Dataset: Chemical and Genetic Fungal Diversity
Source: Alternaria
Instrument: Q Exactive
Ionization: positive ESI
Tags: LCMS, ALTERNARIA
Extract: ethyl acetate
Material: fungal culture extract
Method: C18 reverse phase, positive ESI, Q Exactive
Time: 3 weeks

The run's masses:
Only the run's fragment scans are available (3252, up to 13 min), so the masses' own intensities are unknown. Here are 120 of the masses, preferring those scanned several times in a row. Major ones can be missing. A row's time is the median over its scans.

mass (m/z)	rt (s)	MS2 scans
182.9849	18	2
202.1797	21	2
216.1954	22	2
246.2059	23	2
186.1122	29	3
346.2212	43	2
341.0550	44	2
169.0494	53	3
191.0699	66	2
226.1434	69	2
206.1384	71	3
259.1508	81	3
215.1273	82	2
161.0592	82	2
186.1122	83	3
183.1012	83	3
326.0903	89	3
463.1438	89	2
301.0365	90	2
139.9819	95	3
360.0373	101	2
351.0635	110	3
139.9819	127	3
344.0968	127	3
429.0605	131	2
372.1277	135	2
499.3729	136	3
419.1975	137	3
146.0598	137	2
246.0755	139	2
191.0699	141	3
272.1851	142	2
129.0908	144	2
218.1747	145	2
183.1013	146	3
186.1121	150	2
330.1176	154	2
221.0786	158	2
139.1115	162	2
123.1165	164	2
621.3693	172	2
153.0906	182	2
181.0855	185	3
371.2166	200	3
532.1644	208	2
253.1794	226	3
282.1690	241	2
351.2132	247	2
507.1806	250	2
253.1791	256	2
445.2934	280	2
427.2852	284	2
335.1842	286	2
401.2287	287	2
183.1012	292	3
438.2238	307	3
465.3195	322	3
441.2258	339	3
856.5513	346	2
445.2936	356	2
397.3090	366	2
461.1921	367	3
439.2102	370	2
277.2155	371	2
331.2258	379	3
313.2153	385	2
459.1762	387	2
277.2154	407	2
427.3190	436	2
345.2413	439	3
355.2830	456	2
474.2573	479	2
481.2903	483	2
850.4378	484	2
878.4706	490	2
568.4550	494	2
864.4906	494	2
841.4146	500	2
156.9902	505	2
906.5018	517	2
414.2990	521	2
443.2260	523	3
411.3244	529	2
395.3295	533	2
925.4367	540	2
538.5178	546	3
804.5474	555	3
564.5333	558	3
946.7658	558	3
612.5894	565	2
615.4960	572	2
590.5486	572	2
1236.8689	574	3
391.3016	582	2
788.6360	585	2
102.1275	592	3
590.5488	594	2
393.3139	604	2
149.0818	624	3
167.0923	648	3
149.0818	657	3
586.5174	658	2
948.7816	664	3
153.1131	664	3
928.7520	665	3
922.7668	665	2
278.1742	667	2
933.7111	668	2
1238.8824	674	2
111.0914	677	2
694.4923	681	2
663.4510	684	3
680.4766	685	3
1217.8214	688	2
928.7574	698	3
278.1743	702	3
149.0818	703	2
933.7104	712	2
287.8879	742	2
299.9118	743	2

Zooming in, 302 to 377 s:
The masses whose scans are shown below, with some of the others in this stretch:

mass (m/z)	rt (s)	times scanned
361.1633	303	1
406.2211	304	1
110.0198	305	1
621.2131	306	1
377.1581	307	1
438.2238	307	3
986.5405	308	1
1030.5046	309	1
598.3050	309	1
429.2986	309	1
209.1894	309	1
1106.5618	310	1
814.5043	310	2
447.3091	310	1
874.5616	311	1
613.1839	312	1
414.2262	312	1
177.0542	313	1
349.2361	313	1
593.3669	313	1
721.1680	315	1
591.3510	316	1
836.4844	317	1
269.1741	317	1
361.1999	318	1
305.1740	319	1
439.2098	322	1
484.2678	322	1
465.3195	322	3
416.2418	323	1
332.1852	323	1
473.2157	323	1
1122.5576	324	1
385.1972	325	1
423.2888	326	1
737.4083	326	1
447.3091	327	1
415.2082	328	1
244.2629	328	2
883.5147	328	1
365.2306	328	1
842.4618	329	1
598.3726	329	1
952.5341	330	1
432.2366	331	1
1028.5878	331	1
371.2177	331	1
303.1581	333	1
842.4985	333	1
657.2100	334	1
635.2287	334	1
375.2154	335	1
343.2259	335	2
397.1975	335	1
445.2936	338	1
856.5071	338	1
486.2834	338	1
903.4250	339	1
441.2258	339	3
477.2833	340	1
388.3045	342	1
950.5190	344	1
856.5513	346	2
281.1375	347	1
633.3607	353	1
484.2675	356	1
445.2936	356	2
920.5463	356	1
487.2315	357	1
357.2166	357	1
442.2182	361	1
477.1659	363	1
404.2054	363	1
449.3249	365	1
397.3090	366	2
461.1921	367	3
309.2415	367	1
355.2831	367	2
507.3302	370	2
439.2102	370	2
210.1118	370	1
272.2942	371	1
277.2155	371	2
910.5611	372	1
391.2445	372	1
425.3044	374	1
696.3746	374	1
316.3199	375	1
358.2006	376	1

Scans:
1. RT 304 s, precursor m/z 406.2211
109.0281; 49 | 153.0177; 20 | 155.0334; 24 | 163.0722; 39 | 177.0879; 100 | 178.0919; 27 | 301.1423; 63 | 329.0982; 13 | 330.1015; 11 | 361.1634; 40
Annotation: Tentative composition C22H32NO6+.
Fragment ions: 361.1634 = C20H25O6+ loss of C2H7N; 301.1423 = C18H21O4+; 155.0334 = C7H7O4+; 153.0177 = C7H5O4+; 109.0281 = C6H5O2+

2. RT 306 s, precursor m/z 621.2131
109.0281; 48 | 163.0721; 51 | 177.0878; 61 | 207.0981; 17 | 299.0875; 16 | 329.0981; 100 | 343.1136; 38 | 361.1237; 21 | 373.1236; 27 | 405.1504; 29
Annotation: Fragments with one fitting formula: 109.0281 C6H5O2+. Formula candidates: C28H38NaO14+ 0.17.

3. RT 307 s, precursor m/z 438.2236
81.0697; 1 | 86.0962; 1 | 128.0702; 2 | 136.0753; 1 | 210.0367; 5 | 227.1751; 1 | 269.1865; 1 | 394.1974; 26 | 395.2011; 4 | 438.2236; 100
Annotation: C24H33NNaO5+; most likely C24H33NO5 as [M+Na]+. No structure assigned.
Fragment ions: 438.2236 = C24H33NNaO5+ (precursor); 394.1974 = C22H29NNaO4+ loss of C2H4O; 210.0367 = C7H9NNaO5+; 136.0753 = C8H10NO+; 128.0702 = C6H10NO2+; 86.0962 = C5H12N+

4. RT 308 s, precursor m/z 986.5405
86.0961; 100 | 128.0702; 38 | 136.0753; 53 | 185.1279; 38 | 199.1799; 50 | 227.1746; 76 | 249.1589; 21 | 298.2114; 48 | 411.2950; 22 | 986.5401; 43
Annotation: Fragments with one fitting formula: 136.0753 C8H10NO+, 128.0702 C6H10NO2+, 86.0961 C5H12N+.

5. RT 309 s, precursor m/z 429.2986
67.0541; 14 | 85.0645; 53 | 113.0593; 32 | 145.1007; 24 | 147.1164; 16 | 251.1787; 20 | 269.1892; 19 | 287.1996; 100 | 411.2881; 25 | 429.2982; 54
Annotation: Ion formula C27H41O4+; adduct and structure open.
Fragment ions: 429.2982 = C27H41O4+ (precursor); 411.2881 = C27H39O3+ loss of H2O; 287.1996 = C19H27O2+; 269.1892 = C19H25O+; 251.1787 = C19H23+; 147.1164 = C11H15+; 145.1007 = C11H13+; 113.0593 = C6H9O2+; 85.0645 = C5H9O+; 67.0541 = C5H7+

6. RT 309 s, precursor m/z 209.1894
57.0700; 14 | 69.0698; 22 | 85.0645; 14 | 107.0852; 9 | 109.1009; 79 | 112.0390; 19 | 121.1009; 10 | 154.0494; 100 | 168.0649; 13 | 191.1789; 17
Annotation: Ion formula C14H25O+; adduct and structure open.
Fragment ions: 191.1789 = C14H23+ loss of H2O; 109.1009 = C8H13+; 107.0852 = C8H11+; 85.0645 = C5H9O+; 69.0698 = C5H9+; 57.0700 = C4H9+

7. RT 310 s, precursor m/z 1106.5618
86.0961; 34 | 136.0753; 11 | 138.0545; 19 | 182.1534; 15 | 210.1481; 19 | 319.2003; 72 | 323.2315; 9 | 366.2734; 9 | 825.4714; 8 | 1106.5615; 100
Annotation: Tentative composition C56H80N7O16+.
Fragment ions: 1106.5615 = C56H80N7O16+ (precursor); 366.2734 = C20H36N3O3+; 323.2315 = C18H31N2O3+; 319.2003 = C18H27N2O3+; 210.1481 = C12H20NO2+; 182.1534 = C11H20NO+; 138.0545 = C7H8NO2+; 136.0753 = C8H10NO+; 86.0961 = C5H12N+

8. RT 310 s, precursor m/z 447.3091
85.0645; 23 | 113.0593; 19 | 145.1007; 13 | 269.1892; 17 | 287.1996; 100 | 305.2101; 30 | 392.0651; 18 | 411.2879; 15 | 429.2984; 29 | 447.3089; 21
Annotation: Ion formula C27H43O5+; adduct and structure open.
Fragment ions: 447.3089 = C27H43O5+ (precursor); 429.2984 = C27H41O4+ loss of H2O; 411.2879 = C27H39O3+ loss of 2 H2O; 305.2101 = C19H29O3+; 287.1996 = C19H27O2+; 269.1892 = C19H25O+; 145.1007 = C11H13+; 113.0593 = C6H9O2+; 85.0645 = C5H9O+

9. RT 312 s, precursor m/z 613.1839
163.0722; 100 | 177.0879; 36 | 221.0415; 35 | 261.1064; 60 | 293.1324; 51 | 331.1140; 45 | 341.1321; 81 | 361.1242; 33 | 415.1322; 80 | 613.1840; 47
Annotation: Unknown.

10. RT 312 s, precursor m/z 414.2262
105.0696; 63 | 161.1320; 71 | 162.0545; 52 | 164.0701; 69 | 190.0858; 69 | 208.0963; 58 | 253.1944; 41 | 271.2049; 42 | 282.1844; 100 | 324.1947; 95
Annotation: Ion formula C24H32NO5+; adduct and structure open.
Fragment ions: 324.1947 = C21H26NO2+ loss of C3H6O3; 282.1844 = C19H24NO+; 271.2049 = C19H27O+; 253.1944 = C19H25+; 208.0963 = C11H14NO3+; 190.0858 = C11H12NO2+; 164.0701 = C9H10NO2+; 162.0545 = C9H8NO2+; 161.1320 = C12H17+; 105.0696 = C8H9+

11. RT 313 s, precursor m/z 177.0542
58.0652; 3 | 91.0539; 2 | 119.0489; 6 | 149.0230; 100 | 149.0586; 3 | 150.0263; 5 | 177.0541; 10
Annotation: Likely Monoethyl phthalate, CCOC(=O)c1ccccc1C(=O)O (C10H10O4, [M+H-H2O]+).
Fragment ions: 177.0541 = C10H9O3+ (precursor); 149.0230 = C8H5O3+ loss of C2H4; 119.0489 = C8H7O+ loss of C2H2O2
Possible structures for C10H10O4 [M+H-H2O]+ (probability): 0.74 Monoethyl phthalate, CCOC(=O)c1ccccc1C(=O)O; 0.26 none of these

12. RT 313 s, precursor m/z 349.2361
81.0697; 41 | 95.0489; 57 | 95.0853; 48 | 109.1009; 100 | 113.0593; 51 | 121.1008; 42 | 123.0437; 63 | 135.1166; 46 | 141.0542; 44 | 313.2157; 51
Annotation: C21H33O4+; most likely C21H32O4 as [M+H]+. No structure assigned. Class: Prenol lipids.
Fragment ions: 313.2157 = C21H29O2+ loss of 2 H2O; 141.0542 = C7H9O3+; 135.1166 = C10H15+; 123.0437 = C7H7O2+; 113.0593 = C6H9O2+; 109.1009 = C8H13+; 95.0853 = C7H11+; 95.0489 = C6H7O+; 81.0697 = C6H9+

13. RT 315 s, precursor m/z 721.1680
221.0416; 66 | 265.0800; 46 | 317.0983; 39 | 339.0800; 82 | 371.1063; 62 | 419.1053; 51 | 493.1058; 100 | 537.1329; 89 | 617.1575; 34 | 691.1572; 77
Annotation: Mass differences fit CH2O to 691.1572.

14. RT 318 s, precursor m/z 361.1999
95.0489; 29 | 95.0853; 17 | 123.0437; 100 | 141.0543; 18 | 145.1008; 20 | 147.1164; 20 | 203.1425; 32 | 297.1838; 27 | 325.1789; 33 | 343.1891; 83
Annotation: Ion formula C21H29O5+; adduct and structure open. Class: Prenol lipids.
Fragment ions: 343.1891 = C21H27O4+ loss of H2O; 325.1789 = C21H25O3+ loss of 2 H2O; 297.1838 = C20H25O2+ loss of CH2O2 + H2O; 203.1425 = C14H19O+; 147.1164 = C11H15+; 145.1008 = C11H13+; 141.0543 = C7H9O3+; 123.0437 = C7H7O2+; 95.0853 = C7H11+; 95.0489 = C6H7O+

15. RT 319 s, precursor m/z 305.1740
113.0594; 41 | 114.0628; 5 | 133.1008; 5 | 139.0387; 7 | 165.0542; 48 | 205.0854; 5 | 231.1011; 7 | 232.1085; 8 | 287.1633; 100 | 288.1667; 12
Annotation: Ion formula C18H25O4+; adduct and structure open.
Fragment ions: 287.1633 = C18H23O3+ loss of H2O; 231.1011 = C14H15O3+ loss of C4H10O; 205.0854 = C12H13O3+; 165.0542 = C9H9O3+; 139.0387 = C7H7O3+; 133.1008 = C10H13+; 113.0594 = C6H9O2+

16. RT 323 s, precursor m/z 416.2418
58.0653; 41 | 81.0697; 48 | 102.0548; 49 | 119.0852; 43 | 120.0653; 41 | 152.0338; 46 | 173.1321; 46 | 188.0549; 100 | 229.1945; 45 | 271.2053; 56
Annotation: Ion formula C24H34NO5+; adduct and structure open.
Fragment ions: 271.2053 = C19H27O+; 229.1945 = C17H25+; 188.0549 = C7H10NO5+; 173.1321 = C13H17+; 152.0338 = C7H6NO3+; 120.0653 = C4H10NO3+; 119.0852 = C9H11+; 102.0548 = C4H8NO2+; 81.0697 = C6H9+; 58.0653 = C3H8N+

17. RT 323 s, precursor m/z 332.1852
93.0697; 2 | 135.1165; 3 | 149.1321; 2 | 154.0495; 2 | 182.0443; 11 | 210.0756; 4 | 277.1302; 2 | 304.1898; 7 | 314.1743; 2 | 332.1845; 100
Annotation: Ion formula C19H26NO4+; adduct and structure open.
Fragment ions: 332.1845 = C19H26NO4+ (precursor); 314.1743 = C19H24NO3+ loss of H2O; 304.1898 = C18H26NO3+ loss of CO; 277.1302 = C15H19NO4+•; 210.0756 = C10H12NO4+; 182.0443 = C8H8NO4+; 154.0495 = C7H8NO3+; 149.1321 = C11H17+; 135.1165 = C10H15+; 93.0697 = C7H9+

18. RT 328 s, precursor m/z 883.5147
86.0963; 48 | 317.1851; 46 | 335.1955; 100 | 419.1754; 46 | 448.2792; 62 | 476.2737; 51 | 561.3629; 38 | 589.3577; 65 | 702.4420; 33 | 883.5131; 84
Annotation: Fragments with one fitting formula: 86.0963 C5H12N+.

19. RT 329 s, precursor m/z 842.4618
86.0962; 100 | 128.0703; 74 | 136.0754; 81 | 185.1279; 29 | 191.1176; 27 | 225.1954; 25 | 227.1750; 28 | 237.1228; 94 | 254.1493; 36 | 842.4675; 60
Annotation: Fragments with one fitting formula: 136.0754 C8H10NO+, 128.0703 C6H10NO2+, 86.0962 C5H12N+.

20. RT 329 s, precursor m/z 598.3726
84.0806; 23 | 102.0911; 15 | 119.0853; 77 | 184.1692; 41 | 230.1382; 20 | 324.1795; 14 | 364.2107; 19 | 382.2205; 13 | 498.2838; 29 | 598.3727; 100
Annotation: Formula candidates: C35H52NO7+ 0.80. If C35H52NO7+: fragments: 498.2838 C29H40NO6+, 382.2205 C20H32NO6+, 364.2107 C20H30NO5+, 324.1795 C17H26NO5+, 230.1382 C11H20NO4+, 184.1692 C11H22NO+, 119.0853 C9H11+.

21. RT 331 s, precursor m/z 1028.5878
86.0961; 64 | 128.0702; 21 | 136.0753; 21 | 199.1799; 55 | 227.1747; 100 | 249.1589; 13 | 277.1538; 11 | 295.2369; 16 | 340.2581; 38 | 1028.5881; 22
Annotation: Fragments with one fitting formula: 136.0753 C8H10NO+, 128.0702 C6H10NO2+, 86.0961 C5H12N+.

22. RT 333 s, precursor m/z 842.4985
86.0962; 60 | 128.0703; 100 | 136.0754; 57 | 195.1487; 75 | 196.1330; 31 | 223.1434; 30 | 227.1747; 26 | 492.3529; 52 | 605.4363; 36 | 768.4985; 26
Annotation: Mass differences fit C2H2O3 to 768.4985. Fragments with one fitting formula: 136.0754 C8H10NO+, 128.0703 C6H10NO2+, 86.0962 C5H12N+.

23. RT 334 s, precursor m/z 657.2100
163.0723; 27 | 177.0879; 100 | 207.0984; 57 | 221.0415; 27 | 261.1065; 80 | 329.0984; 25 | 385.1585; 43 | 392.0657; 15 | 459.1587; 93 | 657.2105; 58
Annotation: Not annotated.

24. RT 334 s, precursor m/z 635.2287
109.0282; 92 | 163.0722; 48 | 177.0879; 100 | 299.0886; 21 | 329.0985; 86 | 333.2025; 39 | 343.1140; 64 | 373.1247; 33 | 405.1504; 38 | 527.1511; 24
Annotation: Fragments with one fitting formula: 109.0282 C6H5O2+.

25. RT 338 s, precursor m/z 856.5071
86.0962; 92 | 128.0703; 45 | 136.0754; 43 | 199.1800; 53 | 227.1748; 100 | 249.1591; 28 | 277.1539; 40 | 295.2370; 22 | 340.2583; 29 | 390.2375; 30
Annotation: Fragments with one fitting formula: 136.0754 C8H10NO+, 128.0703 C6H10NO2+, 86.0962 C5H12N+.

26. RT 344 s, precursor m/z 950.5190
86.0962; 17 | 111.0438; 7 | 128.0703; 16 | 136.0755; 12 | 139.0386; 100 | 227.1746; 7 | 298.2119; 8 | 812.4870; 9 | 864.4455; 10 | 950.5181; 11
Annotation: Fragments with one fitting formula: 139.0386 C7H7O3+, 136.0755 C8H10NO+, 128.0703 C6H10NO2+, 111.0438 C6H7O2+, 86.0962 C5H12N+.

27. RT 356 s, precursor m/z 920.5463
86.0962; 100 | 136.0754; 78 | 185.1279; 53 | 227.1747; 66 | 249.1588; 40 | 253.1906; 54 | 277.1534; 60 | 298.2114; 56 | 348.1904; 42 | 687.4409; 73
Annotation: Fragments with one fitting formula: 136.0754 C8H10NO+, 86.0962 C5H12N+.

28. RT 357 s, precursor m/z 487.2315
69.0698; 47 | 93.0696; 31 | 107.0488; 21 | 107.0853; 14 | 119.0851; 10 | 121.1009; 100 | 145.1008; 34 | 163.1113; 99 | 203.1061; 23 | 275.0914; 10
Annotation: C27H35O8+; most likely C27H34O8 as [M+H]+. No structure assigned.
Fragment ions: 275.0914 = C15H15O5+; 203.1061 = C13H15O2+; 163.1113 = C11H15O+; 145.1008 = C11H13+; 119.0851 = C9H11+; 107.0853 = C8H11+; 107.0488 = C7H7O+; 93.0696 = C7H9+; 69.0698 = C5H9+

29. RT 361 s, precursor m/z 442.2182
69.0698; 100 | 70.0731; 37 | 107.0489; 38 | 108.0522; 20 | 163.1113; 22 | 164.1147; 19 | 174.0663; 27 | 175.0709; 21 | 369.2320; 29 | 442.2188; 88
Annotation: Fragments with one fitting formula: 163.1113 C11H15O+, 107.0489 C7H7O+, 69.0698 C5H9+.

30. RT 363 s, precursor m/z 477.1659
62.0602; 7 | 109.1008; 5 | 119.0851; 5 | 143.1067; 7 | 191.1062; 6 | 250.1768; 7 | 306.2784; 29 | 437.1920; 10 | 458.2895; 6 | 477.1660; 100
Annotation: Tentative composition C26H30KO6+. This ion alone may not settle the call.

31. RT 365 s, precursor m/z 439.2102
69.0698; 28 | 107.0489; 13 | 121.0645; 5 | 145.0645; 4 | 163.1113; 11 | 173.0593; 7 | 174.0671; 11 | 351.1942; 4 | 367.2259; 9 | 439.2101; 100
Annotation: C26H31O6+; most likely C26H30O6 as [M+H]+. No structure assigned.
Fragment ions: 439.2101 = C26H31O6+ (precursor); 367.2259 = C24H31O3+ loss of C2O3; 351.1942 = C23H27O3+ loss of C3H4O3; 174.0671 = C11H10O2+•; 173.0593 = C11H9O2+; 163.1113 = C11H15O+; 145.0645 = C10H9O+; 121.0645 = C8H9O+; 107.0489 = C7H7O+; 69.0698 = C5H9+
Possible structures for C26H30O6 [M+H]+ (probability): 0.10 CCC(C)C=CC=CC=CC(=O)C=C(O)C1=C2CC3=C(COC(C)C3)C(=O)C2(C)OC1=O (in silico); 0.90 none of these

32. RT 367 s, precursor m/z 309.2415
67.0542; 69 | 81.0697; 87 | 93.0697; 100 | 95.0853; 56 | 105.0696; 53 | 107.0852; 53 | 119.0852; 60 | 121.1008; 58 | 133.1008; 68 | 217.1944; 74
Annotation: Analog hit: FA 20:3 | [M+H]+ | delta +1.9793 | +O -CH2. 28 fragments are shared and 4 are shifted. So [M+H]+ of C19H32O3. Treat the relationship as a lead only.
Fragment ions: 133.1008 = C10H13+; 119.0852 = C9H11+; 107.0852 = C8H11+; 105.0696 = C8H9+; 95.0853 = C7H11+; 93.0697 = C7H9+; 81.0697 = C6H9+; 67.0542 = C5H7+

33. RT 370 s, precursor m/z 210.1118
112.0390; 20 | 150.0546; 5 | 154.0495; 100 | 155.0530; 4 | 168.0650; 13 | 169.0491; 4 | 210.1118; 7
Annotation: C11H16NO3+; most likely C11H15NO3 as [M+H]+. No structure assigned.
Fragment ions: 210.1118 = C11H16NO3+ (precursor); 168.0650 = C8H10NO3+ loss of C3H6; 154.0495 = C7H8NO3+ loss of C4H8; 150.0546 = C8H8NO2+ loss of C3H8O; 112.0390 = C5H6NO2+ loss of C6H10O

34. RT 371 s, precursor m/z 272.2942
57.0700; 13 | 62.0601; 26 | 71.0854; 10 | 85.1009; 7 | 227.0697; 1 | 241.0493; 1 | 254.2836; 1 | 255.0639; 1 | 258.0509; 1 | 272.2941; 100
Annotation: C17H38NO+; most likely C17H37NO as [M+H]+. No structure assigned.
Fragment ions: 272.2941 = C17H38NO+ (precursor); 85.1009 = C6H13+; 71.0854 = C5H11+; 62.0601 = C2H8NO+; 57.0700 = C4H9+
Possible structures for C17H37NO [M+H]+ (probability): 0.12 CCCCCCCCCCCCCC(C)NCCO (in silico); 0.10 2-pentadecoxyethanamine, CCCCCCCCCCCCCCCOCCN; 0.78 none of these

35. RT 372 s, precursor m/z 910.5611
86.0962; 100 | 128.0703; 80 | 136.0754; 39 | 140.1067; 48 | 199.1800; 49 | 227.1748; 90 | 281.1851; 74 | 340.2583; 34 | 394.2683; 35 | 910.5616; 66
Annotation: Fragments with one fitting formula: 140.1067 C8H14NO+, 136.0754 C8H10NO+, 128.0703 C6H10NO2+, 86.0962 C5H12N+.

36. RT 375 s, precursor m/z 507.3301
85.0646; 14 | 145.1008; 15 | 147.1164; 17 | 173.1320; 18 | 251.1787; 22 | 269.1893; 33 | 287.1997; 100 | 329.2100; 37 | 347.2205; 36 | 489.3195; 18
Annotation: Ion formula C29H47O7+; adduct and structure open.
Fragment ions: 489.3195 = C29H45O6+ loss of H2O; 347.2205 = C21H31O4+; 329.2100 = C21H29O3+; 287.1997 = C19H27O2+; 269.1893 = C19H25O+; 251.1787 = C19H23+; 173.1320 = C13H17+; 147.1164 = C11H15+; 145.1008 = C11H13+; 85.0646 = C5H9O+

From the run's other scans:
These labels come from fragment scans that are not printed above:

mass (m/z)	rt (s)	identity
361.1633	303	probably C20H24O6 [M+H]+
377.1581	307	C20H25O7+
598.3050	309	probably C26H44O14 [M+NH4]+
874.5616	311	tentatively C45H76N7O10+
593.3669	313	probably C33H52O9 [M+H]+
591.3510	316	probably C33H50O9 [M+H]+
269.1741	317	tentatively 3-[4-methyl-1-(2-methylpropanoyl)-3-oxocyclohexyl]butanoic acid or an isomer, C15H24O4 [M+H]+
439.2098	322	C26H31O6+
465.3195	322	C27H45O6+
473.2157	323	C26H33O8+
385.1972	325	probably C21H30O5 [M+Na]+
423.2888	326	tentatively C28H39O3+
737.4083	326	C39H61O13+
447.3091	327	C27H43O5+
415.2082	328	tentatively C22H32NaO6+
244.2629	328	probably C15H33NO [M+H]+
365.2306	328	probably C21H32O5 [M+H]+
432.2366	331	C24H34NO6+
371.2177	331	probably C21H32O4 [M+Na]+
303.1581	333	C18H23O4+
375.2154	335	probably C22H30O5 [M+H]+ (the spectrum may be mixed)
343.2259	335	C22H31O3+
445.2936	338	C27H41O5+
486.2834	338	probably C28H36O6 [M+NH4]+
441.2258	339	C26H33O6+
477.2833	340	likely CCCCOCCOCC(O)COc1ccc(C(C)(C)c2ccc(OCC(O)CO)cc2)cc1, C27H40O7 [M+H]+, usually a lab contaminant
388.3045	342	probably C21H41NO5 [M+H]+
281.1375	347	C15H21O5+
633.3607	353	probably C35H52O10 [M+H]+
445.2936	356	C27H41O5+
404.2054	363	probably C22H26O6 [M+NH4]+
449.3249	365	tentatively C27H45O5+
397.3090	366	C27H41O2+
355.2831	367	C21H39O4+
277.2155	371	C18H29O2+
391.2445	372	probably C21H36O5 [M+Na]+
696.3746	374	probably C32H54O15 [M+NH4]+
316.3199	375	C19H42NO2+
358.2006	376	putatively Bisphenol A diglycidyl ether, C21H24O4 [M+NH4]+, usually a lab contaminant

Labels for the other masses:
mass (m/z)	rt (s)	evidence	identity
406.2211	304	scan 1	tentatively C22H32NO6+
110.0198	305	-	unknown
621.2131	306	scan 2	unknown
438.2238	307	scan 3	probably C24H33NO5 [M+Na]+
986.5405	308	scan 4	unknown
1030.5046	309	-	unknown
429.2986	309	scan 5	C27H41O4+
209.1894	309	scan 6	C14H25O+
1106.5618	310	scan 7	tentatively C56H80N7O16+
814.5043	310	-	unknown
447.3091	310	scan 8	C27H43O5+
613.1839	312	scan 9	unknown
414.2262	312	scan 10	C24H32NO5+
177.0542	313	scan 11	likely Monoethyl phthalate, C10H10O4 [M+H-H2O]+, usually a lab contaminant
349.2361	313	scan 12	probably C21H32O4 [M+H]+
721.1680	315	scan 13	unknown
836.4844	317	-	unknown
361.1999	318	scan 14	C21H29O5+
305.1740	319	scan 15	C18H25O4+
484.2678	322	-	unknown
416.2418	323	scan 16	C24H34NO5+
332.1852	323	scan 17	C19H26NO4+
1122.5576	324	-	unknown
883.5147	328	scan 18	unknown
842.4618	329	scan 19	unknown
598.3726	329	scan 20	unknown
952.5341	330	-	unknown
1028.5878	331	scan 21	unknown
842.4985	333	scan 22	unknown
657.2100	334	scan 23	unknown
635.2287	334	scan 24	unknown
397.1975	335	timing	probably [M+Na]+ of the molecule that gives 375.2154 (C22H30O5)
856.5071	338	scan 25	unknown
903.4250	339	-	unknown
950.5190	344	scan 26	unknown
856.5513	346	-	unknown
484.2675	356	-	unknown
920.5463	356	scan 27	unknown
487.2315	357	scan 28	probably C27H34O8 [M+H]+
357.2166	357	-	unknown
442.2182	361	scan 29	unknown
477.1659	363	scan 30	tentatively C26H30KO6+
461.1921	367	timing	probably [M+Na]+ of the molecule that gives 439.2102 (C26H30O6)
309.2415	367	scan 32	probably C19H32O3 [M+H]+
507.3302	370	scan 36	C29H47O7+
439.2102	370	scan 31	probably C26H30O6 [M+H]+
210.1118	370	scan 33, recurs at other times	probably C11H15NO3 [M+H]+ (perhaps background, or a peak's tail)
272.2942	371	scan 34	probably C17H37NO [M+H]+
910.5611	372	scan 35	unknown
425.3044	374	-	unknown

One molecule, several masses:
- At 335 s, 2 masses probably come from one molecule, C22H30O5: 375.2154 [M+H]+ and 397.1975 [M+Na]+.
- At 370 s, 2 masses probably come from one molecule, C26H30O6: 439.2102 [M+H]+ and 461.1921 [M+Na]+.